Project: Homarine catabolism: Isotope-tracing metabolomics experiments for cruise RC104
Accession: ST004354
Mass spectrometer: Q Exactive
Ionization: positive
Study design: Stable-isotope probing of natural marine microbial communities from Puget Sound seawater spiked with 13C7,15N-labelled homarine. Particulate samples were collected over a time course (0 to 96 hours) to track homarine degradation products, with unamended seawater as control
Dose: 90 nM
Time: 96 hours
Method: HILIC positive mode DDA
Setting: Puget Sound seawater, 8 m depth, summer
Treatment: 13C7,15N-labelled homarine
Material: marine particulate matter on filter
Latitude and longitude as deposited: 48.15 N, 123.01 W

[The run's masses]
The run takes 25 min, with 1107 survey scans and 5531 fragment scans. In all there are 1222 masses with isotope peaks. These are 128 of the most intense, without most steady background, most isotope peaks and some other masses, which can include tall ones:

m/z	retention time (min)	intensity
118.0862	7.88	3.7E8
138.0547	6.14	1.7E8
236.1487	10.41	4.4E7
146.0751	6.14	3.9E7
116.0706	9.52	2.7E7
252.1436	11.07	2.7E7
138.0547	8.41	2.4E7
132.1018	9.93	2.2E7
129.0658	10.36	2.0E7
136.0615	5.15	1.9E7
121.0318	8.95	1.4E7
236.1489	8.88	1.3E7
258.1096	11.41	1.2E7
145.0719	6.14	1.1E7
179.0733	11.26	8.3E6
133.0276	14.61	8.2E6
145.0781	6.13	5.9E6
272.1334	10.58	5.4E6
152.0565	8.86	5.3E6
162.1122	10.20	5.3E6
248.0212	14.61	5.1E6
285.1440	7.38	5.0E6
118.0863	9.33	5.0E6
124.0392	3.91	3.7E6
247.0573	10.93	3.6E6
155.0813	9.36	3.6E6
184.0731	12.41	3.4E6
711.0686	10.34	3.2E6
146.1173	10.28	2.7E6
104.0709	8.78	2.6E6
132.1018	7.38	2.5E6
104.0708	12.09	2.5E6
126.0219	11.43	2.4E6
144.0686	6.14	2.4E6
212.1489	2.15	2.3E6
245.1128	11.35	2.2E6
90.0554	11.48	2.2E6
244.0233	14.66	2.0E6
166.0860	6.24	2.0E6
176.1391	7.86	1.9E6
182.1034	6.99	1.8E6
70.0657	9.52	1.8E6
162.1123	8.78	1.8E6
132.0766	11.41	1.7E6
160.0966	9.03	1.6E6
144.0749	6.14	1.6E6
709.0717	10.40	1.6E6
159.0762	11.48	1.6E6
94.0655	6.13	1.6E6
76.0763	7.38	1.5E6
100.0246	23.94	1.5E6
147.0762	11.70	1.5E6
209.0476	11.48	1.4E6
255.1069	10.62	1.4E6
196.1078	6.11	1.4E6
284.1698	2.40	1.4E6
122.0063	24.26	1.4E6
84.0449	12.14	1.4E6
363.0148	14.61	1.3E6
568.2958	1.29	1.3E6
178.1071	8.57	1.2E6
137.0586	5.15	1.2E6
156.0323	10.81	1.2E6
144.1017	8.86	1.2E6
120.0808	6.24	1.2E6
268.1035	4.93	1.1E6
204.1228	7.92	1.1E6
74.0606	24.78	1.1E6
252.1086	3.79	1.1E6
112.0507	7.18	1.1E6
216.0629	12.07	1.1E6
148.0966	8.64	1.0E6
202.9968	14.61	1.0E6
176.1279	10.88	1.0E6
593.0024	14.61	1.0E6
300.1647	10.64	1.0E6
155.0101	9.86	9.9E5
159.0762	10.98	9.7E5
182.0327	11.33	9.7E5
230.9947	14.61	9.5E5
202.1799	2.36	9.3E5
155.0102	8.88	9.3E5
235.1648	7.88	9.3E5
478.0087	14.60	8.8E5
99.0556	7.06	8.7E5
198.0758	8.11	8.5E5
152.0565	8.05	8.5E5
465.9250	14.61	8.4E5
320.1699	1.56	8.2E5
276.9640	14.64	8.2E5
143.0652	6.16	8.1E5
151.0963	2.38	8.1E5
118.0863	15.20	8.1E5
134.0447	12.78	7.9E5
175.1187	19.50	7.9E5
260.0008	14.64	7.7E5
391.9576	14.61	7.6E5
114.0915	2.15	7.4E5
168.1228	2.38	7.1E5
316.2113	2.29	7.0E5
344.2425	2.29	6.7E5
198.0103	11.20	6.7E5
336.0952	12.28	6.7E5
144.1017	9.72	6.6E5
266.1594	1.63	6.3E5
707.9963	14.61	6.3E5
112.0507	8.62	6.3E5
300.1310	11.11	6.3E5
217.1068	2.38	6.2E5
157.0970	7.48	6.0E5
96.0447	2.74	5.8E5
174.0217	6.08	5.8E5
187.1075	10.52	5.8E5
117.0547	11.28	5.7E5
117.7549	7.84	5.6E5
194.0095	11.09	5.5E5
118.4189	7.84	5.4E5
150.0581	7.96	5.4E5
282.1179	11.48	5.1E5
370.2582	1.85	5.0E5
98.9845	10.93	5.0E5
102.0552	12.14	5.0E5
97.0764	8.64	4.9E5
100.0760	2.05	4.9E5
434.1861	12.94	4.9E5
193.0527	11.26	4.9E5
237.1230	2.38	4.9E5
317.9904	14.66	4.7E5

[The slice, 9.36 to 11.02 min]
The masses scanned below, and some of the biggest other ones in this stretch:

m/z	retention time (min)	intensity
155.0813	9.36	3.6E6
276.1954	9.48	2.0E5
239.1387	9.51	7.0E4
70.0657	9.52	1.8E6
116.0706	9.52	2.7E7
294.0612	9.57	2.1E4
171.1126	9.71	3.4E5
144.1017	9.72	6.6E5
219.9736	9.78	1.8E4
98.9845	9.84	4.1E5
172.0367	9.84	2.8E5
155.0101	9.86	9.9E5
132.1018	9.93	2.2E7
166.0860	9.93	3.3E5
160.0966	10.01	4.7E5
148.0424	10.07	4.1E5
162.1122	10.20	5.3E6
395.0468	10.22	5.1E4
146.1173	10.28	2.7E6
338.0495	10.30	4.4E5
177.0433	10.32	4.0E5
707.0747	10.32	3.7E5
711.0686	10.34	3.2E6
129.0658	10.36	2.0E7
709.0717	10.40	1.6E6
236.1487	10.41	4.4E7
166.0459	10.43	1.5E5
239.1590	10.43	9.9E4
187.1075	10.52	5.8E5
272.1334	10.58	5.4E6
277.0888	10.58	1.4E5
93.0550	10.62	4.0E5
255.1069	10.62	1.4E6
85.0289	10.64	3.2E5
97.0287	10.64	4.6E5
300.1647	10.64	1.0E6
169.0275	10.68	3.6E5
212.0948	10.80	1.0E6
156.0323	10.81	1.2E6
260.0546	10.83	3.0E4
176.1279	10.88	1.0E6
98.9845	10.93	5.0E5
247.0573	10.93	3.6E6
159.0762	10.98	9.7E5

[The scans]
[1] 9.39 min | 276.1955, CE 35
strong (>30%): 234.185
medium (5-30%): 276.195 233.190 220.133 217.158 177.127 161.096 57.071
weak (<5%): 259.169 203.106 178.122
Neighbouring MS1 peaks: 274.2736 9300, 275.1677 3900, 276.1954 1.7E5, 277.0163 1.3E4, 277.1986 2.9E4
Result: The ion is C17H26NO2+. Confidence 0.93.
Structure candidates for C17H25NO2 [M+H]+, most likely first: 0.10 CC(C)(C)c1cc(C2CC(=O)N2)cc(C(C)(C)C)c1O (in silico); 0.03 3-(3,5-ditert-butyl-2-hydroxyphenyl)prop-2-enamide, CC(C)(C)c1cc(C=CC(N)=O)c(O)c(C(C)(C)C)c1; 0.87 none of these
Annotated peaks: 276.195 C17H26NO2+ precursor; 234.185 C15H24NO+ loss of C2H2O; 233.190 C16H25O+ loss of HNCO; 220.133 C13H18NO2+ loss of C4H8; 217.158 C15H21O+ loss of C2H5NO; 178.122 C11H16NO+ loss of C6H10O; 177.127 C12H17O+ loss of C5H9NO; 161.096 C11H13O+; 57.071 C4H9+

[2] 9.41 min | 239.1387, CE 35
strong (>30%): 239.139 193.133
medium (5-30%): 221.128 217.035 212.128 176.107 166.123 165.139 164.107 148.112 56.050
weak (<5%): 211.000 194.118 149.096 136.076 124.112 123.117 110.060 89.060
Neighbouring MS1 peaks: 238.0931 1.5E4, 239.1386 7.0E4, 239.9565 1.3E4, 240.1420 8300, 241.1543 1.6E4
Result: The ion is C12H19N2O3+. Confidence 0.98.
Structure candidates for C12H18N2O3 [M+H]+, most likely first: 0.04 O=C(O)C1C2CNCC(C2)C2CCCC(=O)N21; 0.04 2-amino-6-(2-formyl-5-methylpyrrol-1-yl)hexanoic acid, Cc1ccc(C=O)n1CCCCC(N)C(=O)O (in silico); 0.03 O=C(O)C1CC2(CN1)CC1(CCCC1)NC2=O; 0.89 none of these
Annotated peaks: 239.139 C12H19N2O3+ precursor; 221.128 C12H17N2O2+ loss of H2O; 212.128 C11H18NO3+ loss of HCN; 194.118 C11H16NO2+ loss of CH3NO; 193.133 C11H17N2O+ loss of CH2O2; 176.107 C11H14NO+ loss of CH5NO2; 166.123 C10H16NO+ loss of C2H3NO2; 165.139 C10H17N2+ loss of C2H2O3; 164.107 C10H14NO+ loss of C2H5NO2; 149.096 C10H13O+ loss of C2H6N2O2; 148.112 C10H14N+ loss of C2H5NO3; 136.076 C8H10NO+; 56.050 C3H6N+

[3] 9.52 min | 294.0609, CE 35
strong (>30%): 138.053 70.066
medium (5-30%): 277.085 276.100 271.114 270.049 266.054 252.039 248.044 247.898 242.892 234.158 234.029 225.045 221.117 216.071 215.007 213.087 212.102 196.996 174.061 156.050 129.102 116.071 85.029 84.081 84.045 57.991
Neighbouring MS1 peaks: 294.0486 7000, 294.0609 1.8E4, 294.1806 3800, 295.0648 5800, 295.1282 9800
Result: Fragments with one fitting formula: 85.029 C4H5O2+, 84.081 C5H10N+, 84.045 C4H6NO+.

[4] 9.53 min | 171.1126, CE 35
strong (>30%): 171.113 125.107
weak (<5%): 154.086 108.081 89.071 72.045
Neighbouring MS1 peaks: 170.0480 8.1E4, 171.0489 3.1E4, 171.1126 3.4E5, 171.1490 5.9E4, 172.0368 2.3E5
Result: Likely formula C8H14N2O2 ([M+H]+, ion C8H15N2O2+). Confidence 0.85. Likely class: Carboxylic acids and derivatives.
Annotated peaks: 171.113 C8H15N2O2+ precursor; 154.086 C8H12NO2+ loss of NH3; 125.107 C7H13N2+ loss of CH2O2; 89.071 C3H9N2O+ loss of C5H6O; 72.045 C3H6NO+ loss of C5H9NO

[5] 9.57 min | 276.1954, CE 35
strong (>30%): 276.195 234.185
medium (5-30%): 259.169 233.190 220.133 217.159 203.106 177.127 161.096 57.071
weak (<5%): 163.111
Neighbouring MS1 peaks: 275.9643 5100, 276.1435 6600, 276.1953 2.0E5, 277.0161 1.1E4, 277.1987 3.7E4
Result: The ion is C17H26NO2+. Confidence 0.93.
Structure candidates for C17H25NO2 [M+H]+, most likely first: 0.10 CC(C)(C)c1cc(C2CC(=O)N2)cc(C(C)(C)C)c1O (in silico); 0.03 3-(3,5-ditert-butyl-2-hydroxyphenyl)prop-2-enamide, CC(C)(C)c1cc(C=CC(N)=O)c(O)c(C(C)(C)C)c1; 0.87 none of these
Annotated peaks: 276.195 C17H26NO2+ precursor; 259.169 C17H23O2+ loss of NH3; 234.185 C15H24NO+ loss of C2H2O; 233.190 C16H25O+ loss of HNCO; 220.133 C13H18NO2+ loss of C4H8; 217.159 C15H21O+ loss of C2H5NO; 203.106 C13H15O2+ loss of C4H11N; 177.127 C12H17O+ loss of C5H9NO; 161.096 C11H13O+; 57.071 C4H9+

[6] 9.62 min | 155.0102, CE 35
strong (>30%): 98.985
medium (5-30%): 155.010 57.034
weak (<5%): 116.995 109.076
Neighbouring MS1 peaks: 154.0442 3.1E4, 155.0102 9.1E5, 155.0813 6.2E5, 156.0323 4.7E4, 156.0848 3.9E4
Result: The ion is C3H8O5P+. Confidence 1.00.
Annotated peaks: 155.010 C3H8O5P+ precursor; 98.985 H4O4P+ loss of C3H4O; 57.034 C3H5O+ loss of H3PO4

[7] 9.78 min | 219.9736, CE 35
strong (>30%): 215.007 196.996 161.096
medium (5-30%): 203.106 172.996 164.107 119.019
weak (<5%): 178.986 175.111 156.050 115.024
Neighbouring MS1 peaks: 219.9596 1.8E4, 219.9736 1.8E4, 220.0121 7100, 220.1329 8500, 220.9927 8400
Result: Unassigned. The spectrum may be mixed.

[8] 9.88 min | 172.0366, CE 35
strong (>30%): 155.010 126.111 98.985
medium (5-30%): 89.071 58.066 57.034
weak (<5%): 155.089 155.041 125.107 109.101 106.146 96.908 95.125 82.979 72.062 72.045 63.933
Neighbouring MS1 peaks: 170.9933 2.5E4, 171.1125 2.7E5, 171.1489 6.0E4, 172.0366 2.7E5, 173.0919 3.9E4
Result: Likely formula C3H10NO5P ([M+H]+, ion C3H11NO5P+). Confidence 0.71.
Annotated peaks: 155.010 C3H8O5P+ loss of NH3; 98.985 H4O4P+ loss of C3H7NO; 58.066 C3H8N+; 57.034 C3H5O+

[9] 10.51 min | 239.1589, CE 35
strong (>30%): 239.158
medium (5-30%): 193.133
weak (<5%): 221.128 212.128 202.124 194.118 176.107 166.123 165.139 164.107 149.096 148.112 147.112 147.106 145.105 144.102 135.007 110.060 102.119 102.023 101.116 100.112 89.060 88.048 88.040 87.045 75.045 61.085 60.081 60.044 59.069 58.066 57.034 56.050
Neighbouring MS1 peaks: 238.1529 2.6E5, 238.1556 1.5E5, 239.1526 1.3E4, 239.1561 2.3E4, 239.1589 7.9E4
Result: Fragments with one fitting formula: 165.139 C10H17N2+, 148.112 C10H14N+, 100.112 C6H14N+, 75.045 C3H7O2+. The spectrum may be mixed.

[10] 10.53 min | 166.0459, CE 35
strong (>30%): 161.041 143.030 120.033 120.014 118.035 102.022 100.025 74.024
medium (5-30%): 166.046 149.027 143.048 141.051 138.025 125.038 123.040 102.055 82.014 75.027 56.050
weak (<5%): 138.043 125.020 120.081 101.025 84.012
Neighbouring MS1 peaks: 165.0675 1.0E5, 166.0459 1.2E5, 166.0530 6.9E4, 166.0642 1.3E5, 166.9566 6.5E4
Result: Probably not a sample metabolite as such: magnesium adduct ion, MgC5H8N3O2+. Confidence 0.66. The spectrum may be mixed.

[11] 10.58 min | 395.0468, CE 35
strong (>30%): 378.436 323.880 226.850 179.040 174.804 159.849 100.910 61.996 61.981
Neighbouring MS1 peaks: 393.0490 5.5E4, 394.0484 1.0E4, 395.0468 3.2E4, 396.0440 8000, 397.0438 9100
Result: Likely inorganic or metal-containing ion. Confidence 0.65.

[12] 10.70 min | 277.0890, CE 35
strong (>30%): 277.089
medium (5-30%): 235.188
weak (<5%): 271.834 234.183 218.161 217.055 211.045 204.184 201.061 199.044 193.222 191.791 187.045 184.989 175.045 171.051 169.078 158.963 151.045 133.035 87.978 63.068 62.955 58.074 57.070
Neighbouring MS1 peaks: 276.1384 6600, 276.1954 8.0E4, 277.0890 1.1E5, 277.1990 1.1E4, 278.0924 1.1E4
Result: The ion is C9H18NaO8+. Another ion of the same compound would help confirm this.

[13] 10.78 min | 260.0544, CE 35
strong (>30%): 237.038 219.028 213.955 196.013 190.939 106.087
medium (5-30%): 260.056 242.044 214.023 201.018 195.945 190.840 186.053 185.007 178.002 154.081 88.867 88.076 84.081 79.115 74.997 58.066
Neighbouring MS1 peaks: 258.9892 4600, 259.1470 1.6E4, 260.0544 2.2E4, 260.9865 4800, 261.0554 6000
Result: Mass differences fit H2O to 242.044. Fragments with one fitting formula: 106.087 C4H12NO2+, 88.076 C4H10NO+.

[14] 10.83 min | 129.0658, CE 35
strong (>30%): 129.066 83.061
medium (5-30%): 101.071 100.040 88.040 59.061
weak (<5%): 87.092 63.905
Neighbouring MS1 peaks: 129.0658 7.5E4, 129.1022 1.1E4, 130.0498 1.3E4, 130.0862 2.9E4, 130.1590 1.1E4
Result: Likely formula C5H8N2O2 ([M+H]+, ion C5H9N2O2+). Confidence 0.85.
Structure candidates for C5H8N2O2 [M+H]+, most likely first: 0.10 1,2,5,6-tetrahydropyrimidine-6-carboxylic acid, O=C(O)C1CC=NCN1; 0.08 1,2,3,6-tetrahydropyrazine-2-carboxylic acid, O=C(O)C1CN=CCN1; 0.82 none of these
Annotated peaks: 129.066 C5H9N2O2+ precursor; 101.071 C4H9N2O+ loss of CO; 100.040 C4H6NO2+ loss of CH3N; 88.040 C3H6NO2+ loss of C2H3N; 83.061 C4H7N2+ loss of CH2O2; 59.061 C2H7N2+ loss of C3H2O2

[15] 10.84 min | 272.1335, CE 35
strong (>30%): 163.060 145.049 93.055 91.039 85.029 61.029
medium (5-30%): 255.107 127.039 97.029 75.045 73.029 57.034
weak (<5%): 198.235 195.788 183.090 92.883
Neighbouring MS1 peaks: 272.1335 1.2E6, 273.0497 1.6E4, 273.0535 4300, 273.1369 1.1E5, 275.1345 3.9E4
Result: Comes out with scan 12, and the two masses fit one molecule, C9H18O8, as [M+Na]+ there and [M+NH4]+ here. Tentatively 2-(alpha-galactosyl)glycerol, OCC(CO)OC1OC(CO)C(O)C(O)C1O or a related isomer (C9H18O8, [M+NH4]+). Confidence 0.62.
Annotated peaks: 255.107 C9H19O8+ loss of NH3; 163.060 C6H11O5+; 145.049 C6H9O4+; 127.039 C6H7O3+; 97.029 C5H5O2+; 93.055 C3H9O3+; 91.039 C3H7O3+; 85.029 C4H5O2+; 75.045 C3H7O2+; 73.029 C3H5O2+; 61.029 C2H5O2+; 57.034 C3H5O+

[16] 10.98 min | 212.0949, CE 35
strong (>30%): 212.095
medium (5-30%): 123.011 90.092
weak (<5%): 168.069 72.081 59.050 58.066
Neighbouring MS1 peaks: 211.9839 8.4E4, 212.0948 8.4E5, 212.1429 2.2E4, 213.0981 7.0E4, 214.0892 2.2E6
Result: The ion is C7H18NO4S+. Confidence 1.00.
Annotated peaks: 212.095 C7H18NO4S+ precursor; 168.069 C5H14NO3S+ loss of C2H4O; 123.011 C3H7O3S+ loss of C4H11NO; 90.092 C4H12NO+; 72.081 C4H10N+; 59.050 C3H7O+; 58.066 C3H8N+

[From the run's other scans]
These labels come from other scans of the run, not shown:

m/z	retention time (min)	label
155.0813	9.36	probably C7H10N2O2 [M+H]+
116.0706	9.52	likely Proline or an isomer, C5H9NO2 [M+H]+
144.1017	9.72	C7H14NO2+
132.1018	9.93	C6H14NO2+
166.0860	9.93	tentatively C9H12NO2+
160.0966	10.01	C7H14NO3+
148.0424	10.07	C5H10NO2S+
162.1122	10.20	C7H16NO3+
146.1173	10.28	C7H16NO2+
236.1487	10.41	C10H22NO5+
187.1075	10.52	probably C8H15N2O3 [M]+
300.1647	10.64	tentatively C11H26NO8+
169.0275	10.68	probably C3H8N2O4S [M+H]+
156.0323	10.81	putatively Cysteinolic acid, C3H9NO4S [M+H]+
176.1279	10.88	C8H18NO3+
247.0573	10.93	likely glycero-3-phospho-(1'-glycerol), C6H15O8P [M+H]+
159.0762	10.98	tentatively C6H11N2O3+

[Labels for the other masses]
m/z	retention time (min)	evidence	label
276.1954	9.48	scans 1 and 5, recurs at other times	C17H26NO2+ (perhaps background, or a peak's tail)
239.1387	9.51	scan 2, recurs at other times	C12H19N2O3+ (perhaps background, or a peak's tail)
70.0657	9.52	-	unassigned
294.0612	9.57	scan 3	unassigned
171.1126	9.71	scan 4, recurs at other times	probably C8H14N2O2 [M+H]+ (perhaps background, or a peak's tail)
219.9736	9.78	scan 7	unassigned
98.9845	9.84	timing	probably an in-source fragment of the molecule that gives 172.0367 (C3H10NO5P)
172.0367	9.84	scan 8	probably C3H10NO5P [M+H]+
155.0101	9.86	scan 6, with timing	probably [M+H-NH3]+ of the molecule that gives 172.0367 (C3H10NO5P)
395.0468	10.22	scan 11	probably an inorganic or metal-containing ion
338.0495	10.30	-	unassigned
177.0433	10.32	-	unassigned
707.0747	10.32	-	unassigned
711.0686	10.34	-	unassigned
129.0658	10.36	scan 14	probably C5H8N2O2 [M+H]+
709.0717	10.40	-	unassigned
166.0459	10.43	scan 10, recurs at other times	probably a magnesium adduct ion (perhaps background, or a peak's tail)
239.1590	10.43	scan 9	unassigned
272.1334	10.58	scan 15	tentatively 2-(alpha-galactosyl)glycerol or an isomer, C9H18O8 [M+NH4]+
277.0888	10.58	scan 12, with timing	probably [M+Na]+ of the molecule that gives 272.1334 (tentatively 2-(alpha-galactosyl)glycerol or an isomer)
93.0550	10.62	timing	probably an in-source fragment of the molecule that gives 272.1334 (tentatively 2-(alpha-galactosyl)glycerol or an isomer)
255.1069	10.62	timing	probably [M+H]+ of the molecule that gives 272.1334 (tentatively 2-(alpha-galactosyl)glycerol or an isomer)
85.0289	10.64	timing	probably an in-source fragment of the molecule that gives 272.1334 (tentatively 2-(alpha-galactosyl)glycerol or an isomer)
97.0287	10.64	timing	probably an in-source fragment of the molecule that gives 272.1334 (tentatively 2-(alpha-galactosyl)glycerol or an isomer)
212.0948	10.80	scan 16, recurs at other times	C7H18NO4S+ (perhaps background, or a peak's tail)
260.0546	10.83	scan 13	unassigned
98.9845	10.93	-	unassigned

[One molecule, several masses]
- At 9.84 min, 3 masses probably come from one molecule, C3H10NO5P: 172.0367 [M+H]+, 155.0101 [M+H-NH3]+ and 98.9845 fragment.
- At 10.58 min, 6 masses probably come from one molecule, tentatively 2-(alpha-galactosyl)glycerol or an isomer (C9H18O8): 272.1334 [M+NH4]+, 255.1069 [M+H]+, 277.0888 [M+Na]+, 85.0289 fragment, 93.0550 fragment and 97.0287 fragment.